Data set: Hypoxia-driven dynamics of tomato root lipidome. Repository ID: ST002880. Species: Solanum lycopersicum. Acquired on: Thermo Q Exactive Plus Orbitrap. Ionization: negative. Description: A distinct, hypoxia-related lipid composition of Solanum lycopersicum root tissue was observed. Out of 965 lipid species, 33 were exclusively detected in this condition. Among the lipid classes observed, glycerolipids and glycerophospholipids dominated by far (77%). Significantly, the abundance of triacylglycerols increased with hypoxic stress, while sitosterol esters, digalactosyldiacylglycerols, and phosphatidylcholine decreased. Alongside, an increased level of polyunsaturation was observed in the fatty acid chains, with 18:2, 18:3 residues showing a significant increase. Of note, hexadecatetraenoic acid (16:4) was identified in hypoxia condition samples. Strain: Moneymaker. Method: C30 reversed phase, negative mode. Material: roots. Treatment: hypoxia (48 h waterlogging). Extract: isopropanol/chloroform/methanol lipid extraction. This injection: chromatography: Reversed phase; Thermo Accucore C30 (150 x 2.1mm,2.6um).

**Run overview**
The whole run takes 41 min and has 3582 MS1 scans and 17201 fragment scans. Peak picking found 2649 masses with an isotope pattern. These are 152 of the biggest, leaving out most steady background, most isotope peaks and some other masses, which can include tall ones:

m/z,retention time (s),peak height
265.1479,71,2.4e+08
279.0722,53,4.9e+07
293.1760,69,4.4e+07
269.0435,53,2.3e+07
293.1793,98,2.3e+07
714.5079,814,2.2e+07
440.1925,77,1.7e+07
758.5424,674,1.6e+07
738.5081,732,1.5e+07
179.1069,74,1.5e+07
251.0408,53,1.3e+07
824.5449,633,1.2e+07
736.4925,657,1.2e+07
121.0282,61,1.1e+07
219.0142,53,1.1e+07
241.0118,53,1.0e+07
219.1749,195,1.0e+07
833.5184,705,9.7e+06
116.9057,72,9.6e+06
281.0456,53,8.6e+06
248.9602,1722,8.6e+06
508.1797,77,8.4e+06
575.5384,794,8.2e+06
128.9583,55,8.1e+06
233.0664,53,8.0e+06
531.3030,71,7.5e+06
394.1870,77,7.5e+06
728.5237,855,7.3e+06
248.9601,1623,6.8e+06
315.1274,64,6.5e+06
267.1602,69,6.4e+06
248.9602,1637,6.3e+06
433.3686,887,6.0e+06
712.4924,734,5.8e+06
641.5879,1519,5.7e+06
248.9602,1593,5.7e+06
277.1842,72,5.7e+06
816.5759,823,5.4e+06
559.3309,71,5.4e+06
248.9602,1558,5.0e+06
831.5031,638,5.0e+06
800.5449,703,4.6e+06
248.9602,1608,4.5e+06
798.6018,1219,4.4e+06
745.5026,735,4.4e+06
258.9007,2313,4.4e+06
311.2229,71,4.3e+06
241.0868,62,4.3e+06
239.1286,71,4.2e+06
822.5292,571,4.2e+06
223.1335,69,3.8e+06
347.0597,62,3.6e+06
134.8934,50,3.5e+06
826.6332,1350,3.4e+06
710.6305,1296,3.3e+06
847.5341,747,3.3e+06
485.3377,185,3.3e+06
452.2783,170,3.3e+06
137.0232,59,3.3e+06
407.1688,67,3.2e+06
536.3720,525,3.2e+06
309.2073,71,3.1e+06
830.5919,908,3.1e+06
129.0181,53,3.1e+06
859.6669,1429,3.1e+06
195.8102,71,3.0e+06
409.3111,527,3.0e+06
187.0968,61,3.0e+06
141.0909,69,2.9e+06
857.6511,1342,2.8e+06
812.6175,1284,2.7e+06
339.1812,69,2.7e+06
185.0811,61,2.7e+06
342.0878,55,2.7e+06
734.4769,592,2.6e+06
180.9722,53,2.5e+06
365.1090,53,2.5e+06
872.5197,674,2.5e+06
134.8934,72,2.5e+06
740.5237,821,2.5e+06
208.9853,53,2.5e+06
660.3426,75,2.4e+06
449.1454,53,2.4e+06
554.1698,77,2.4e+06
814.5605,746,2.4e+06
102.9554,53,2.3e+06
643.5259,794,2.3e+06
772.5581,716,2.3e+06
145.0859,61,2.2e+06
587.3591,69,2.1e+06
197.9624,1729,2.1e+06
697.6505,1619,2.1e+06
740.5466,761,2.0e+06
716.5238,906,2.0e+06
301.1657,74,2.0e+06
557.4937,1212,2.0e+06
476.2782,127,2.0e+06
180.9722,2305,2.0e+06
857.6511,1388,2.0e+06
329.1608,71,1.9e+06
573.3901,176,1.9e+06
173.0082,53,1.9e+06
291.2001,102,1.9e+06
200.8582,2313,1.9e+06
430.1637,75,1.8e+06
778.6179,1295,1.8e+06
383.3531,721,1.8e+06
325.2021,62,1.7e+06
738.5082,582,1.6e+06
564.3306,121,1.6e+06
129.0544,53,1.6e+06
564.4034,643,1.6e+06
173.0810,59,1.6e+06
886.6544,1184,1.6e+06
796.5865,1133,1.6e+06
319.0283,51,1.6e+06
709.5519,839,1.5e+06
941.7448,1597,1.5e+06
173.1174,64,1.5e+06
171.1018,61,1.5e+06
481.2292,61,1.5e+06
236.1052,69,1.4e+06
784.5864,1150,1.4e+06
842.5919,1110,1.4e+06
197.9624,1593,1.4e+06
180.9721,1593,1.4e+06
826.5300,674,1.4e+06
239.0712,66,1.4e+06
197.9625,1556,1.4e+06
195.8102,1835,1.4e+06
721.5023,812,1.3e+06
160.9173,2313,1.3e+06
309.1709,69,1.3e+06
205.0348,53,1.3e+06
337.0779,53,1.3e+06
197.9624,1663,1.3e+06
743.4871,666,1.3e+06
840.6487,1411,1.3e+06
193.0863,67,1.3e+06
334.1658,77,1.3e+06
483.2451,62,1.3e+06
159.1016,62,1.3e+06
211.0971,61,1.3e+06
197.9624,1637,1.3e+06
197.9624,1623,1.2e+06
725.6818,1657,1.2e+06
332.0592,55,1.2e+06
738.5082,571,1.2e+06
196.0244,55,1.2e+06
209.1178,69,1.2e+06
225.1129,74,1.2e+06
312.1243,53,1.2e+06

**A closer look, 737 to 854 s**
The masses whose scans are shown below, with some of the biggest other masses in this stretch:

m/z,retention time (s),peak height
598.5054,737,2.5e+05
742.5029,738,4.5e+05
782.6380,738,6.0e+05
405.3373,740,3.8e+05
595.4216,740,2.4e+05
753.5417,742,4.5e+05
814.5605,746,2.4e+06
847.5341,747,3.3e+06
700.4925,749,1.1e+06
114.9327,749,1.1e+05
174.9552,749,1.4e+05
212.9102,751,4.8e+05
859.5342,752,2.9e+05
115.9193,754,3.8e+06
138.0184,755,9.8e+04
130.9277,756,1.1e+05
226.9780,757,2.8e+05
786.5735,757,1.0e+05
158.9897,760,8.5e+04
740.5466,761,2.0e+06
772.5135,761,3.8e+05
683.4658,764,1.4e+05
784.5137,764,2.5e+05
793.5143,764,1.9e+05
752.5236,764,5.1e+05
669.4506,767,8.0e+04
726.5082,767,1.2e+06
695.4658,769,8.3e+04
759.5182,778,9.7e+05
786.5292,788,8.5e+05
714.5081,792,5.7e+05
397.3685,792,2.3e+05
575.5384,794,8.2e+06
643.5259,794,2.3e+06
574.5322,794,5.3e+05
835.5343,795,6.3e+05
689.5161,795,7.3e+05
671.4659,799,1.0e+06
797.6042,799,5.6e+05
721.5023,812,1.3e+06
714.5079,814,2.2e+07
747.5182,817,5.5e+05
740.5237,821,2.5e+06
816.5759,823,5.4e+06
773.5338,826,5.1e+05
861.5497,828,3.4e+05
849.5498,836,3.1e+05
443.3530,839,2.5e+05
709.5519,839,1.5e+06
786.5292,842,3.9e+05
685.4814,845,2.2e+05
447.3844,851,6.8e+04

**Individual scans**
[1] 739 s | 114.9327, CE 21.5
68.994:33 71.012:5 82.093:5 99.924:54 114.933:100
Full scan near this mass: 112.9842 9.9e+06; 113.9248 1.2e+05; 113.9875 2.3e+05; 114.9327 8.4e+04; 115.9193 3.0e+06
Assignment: Likely inorganic or metal-containing ion. A better scan would help confirm this.

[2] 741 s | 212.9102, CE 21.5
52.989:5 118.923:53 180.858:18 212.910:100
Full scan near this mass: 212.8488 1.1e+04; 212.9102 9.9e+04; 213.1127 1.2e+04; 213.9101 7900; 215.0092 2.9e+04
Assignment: Likely inorganic or metal-containing ion. A better scan would help confirm this.

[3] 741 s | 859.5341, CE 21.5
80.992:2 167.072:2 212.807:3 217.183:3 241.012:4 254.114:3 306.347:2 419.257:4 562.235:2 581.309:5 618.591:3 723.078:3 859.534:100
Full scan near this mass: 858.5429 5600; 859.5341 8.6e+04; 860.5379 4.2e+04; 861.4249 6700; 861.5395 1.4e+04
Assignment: Ion C45H80O13P-, likely [M-H]- of C45H81O13P; structure open.

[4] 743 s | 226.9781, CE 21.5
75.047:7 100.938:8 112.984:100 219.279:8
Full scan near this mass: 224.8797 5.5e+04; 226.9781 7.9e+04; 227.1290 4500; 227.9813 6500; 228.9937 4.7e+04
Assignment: Likely inorganic or metal-containing ion.

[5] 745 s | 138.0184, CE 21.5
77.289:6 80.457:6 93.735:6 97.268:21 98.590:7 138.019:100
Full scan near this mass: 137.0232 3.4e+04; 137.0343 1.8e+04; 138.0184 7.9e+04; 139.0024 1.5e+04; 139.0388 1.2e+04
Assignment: Likely inorganic or metal-containing ion. A better scan would help confirm this.

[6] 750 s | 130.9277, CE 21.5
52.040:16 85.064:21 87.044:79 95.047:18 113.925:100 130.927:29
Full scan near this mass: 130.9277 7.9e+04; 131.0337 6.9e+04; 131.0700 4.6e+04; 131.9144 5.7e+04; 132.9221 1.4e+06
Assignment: Likely inorganic or metal-containing ion. A better scan would help confirm this. The spectrum may be mixed.

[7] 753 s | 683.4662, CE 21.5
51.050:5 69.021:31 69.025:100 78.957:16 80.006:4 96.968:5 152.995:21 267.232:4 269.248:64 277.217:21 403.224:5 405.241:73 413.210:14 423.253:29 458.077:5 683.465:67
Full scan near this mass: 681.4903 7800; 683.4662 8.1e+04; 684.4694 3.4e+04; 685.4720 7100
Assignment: The fragments point to phosphatidic acid: PA 17:0_18:3, C38H69O8P, [M-H]-.
Annotated peaks: 152.995: C3H6O5P- | 267.232: C17H31O2- | 269.248: C17H33O2- | 277.217: C18H29O2- | 405.241: C20H38O6P- | 413.210: C21H34O6P- | 683.465: C38H68O8P- (precursor)

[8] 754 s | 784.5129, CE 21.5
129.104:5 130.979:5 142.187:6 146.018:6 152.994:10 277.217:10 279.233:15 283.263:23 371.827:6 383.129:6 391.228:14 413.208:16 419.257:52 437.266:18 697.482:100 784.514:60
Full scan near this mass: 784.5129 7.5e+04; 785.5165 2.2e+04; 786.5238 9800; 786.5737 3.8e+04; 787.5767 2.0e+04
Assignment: Fragments are those of a phosphatidylserine. Mass fits PS 18:0_18:3, C42H76NO10P, as [M-H]-. Chain lengths come from the fragments; sn-positions and double-bond positions are open.
Annotated peaks: 277.217: C18H29O2- | 279.233: C18H31O2- | 283.263: C18H35O2- | 391.228: C26H31O3- | 413.208: C21H34O6P- | 419.257: C21H40O6P- | 437.266: C21H42O7P- | 697.482: C39H70O8P- | 784.514: C42H75NO10P- (precursor)

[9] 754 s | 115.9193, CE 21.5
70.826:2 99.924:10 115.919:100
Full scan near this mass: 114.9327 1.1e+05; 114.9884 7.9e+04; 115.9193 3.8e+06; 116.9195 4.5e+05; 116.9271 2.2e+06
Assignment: Likely inorganic or metal-containing ion. A better scan would help confirm this.

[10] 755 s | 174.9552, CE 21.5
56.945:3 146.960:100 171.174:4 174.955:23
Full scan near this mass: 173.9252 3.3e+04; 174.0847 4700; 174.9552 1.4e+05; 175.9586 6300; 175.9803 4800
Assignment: Likely inorganic or metal-containing ion. A better scan would help confirm this.

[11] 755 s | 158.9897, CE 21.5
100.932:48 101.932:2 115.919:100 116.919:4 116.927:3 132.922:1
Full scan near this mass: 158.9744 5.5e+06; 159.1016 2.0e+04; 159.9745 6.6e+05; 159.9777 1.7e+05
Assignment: Likely inorganic or metal-containing ion. The spectrum may be mixed.

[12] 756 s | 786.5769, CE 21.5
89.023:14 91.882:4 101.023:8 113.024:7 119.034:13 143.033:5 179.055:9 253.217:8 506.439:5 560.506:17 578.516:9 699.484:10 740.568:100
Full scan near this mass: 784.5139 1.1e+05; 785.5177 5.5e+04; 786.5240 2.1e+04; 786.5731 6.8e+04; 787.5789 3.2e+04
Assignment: Ion C43H80NO11-, likely [M+HCOO]- of C42H79NO9; structure open. Class: Sphingolipids. A better scan would help confirm this.
Annotated peaks: 113.024: C5H5O3- | 179.055: C6H11O6- | 253.217: C16H29O2- | 578.516: C36H68NO4- | 740.568: C42H78NO9-

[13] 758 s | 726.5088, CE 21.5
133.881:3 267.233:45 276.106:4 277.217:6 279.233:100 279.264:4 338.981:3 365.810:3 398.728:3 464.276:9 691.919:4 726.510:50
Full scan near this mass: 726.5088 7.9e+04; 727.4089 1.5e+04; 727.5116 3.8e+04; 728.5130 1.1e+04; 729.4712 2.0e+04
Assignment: Ion C40H73NO8P-, likely [M-H]- of C40H74NO8P; structure open.
Annotated peaks: 267.233: C17H31O2- | 277.217: C18H29O2- | 279.233: C18H31O2- | 726.510: C40H73NO8P- (precursor)

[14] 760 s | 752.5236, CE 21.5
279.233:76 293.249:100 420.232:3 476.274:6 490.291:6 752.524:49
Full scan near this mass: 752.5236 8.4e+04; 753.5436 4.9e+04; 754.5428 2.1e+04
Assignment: Ion C42H75NO8P-, likely [M-H]- of C42H76NO8P; structure open.
Annotated peaks: 279.233: C18H31O2- | 293.249: C19H33O2- | 752.524: C42H75NO8P- (precursor)

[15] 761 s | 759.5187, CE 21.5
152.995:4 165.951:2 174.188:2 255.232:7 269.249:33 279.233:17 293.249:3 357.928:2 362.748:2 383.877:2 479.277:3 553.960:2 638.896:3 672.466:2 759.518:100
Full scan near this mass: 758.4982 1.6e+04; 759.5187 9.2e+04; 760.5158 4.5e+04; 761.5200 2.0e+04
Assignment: [M-H]- of PG 17:0_18:2, C41H77O10P (rule-based lipid annotation). Chain lengths come from the fragments; sn-positions and double-bond positions are open.
Annotated peaks: 255.232: C16H31O2- | 269.249: C17H33O2- | 279.233: C18H31O2- | 293.249: C19H33O2- | 479.277: C23H44O8P- | 759.518: C41H76O10P- (precursor)

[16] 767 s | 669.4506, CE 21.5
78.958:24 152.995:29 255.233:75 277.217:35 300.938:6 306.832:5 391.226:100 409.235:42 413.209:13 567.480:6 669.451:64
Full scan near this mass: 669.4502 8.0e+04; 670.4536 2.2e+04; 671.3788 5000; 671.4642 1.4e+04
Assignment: The fragments point to phosphatidic acid: PA 16:0_18:3, C37H67O8P, [M-H]-.
Annotated peaks: 152.995: C3H6O5P- | 255.233: C16H31O2- | 277.217: C18H29O2- | 391.226: C19H36O6P- | 409.235: C19H38O7P- | 413.209: C21H34O6P- | 669.451: C37H66O8P- (precursor)

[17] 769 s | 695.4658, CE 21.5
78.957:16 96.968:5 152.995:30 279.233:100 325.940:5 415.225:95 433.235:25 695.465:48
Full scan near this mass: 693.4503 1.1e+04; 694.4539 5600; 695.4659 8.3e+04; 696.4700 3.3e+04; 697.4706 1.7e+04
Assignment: Lipid: PA 18:2_18:2 (C39H69O8P, [M-H]-).
Annotated peaks: 152.995: C3H6O5P- | 279.233: C18H31O2- | 415.225: C21H36O6P- | 433.235: C21H38O7P- | 695.465: C39H68O8P- (precursor)

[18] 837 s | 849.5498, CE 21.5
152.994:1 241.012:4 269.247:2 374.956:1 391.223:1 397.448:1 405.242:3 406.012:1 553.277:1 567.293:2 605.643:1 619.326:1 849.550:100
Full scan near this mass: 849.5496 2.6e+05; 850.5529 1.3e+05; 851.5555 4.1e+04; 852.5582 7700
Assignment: Ion C44H82O13P-, likely [M-H]- of C44H83O13P; structure open. Class: Glycerophospholipids.
Annotated peaks: 241.012: C6H10O8P- | 405.242: C27H33O3- | 553.277: C25H46O11P- | 567.293: C26H48O11P- | 619.326: C30H52O11P- | 849.550: C44H82O13P- (precursor)

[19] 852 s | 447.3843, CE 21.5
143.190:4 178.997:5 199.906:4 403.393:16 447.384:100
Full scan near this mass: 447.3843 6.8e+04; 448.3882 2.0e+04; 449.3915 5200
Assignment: The ion is C29H51O3-.

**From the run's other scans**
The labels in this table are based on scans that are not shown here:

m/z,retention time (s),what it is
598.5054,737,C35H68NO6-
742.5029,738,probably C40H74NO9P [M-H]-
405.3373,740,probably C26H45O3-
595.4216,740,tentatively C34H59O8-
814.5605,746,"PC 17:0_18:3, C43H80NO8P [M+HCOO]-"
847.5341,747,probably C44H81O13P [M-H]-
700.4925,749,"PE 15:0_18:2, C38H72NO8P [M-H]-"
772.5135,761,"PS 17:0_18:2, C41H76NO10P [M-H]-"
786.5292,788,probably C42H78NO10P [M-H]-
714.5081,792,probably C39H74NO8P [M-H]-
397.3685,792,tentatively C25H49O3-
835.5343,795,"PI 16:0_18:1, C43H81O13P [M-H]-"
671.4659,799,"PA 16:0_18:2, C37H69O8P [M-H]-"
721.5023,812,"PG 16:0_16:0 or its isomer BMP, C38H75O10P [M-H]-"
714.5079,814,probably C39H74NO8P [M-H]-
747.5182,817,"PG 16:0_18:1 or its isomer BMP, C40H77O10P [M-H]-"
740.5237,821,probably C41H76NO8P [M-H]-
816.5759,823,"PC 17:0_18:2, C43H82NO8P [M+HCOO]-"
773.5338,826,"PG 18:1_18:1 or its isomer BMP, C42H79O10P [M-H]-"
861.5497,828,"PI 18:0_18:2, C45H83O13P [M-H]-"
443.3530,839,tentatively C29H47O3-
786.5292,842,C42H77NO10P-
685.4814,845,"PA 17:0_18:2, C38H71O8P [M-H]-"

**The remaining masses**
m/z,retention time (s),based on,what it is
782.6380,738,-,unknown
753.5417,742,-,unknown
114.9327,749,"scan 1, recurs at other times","probably an inorganic or metal-containing ion (perhaps background, or a peak's tail)"
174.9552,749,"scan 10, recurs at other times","probably an inorganic or metal-containing ion (perhaps background, or a peak's tail)"
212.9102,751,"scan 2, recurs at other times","probably an inorganic or metal-containing ion (perhaps background, or a peak's tail)"
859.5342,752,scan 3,probably C45H81O13P [M-H]-
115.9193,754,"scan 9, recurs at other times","probably an inorganic or metal-containing ion (perhaps background, or a peak's tail)"
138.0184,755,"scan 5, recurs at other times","probably an inorganic or metal-containing ion (perhaps background, or a peak's tail)"
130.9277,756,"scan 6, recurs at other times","probably an inorganic or metal-containing ion (perhaps background, or a peak's tail)"
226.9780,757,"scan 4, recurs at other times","probably an inorganic or metal-containing ion (perhaps background, or a peak's tail)"
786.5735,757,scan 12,probably C42H79NO9 [M+HCOO]-
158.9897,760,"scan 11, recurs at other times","probably an inorganic or metal-containing ion (perhaps background, or a peak's tail)"
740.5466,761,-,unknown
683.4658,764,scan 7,"PA 17:0_18:3, C38H69O8P [M-H]-"
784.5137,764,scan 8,"PS 18:0_18:3, C42H76NO10P [M-H]-"
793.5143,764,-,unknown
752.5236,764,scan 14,probably C42H76NO8P [M-H]-
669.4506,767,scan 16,"PA 16:0_18:3, C37H67O8P [M-H]-"
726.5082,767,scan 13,probably C40H74NO8P [M-H]-
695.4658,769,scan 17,"PA 18:2_18:2, C39H69O8P [M-H]-"
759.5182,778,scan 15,"PG 17:0_18:2 or its isomer BMP, C41H77O10P [M-H]-"
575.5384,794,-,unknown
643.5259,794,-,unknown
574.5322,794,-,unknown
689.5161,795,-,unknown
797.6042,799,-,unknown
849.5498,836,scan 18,probably C44H83O13P [M-H]-
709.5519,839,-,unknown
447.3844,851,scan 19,probably C29H51O3-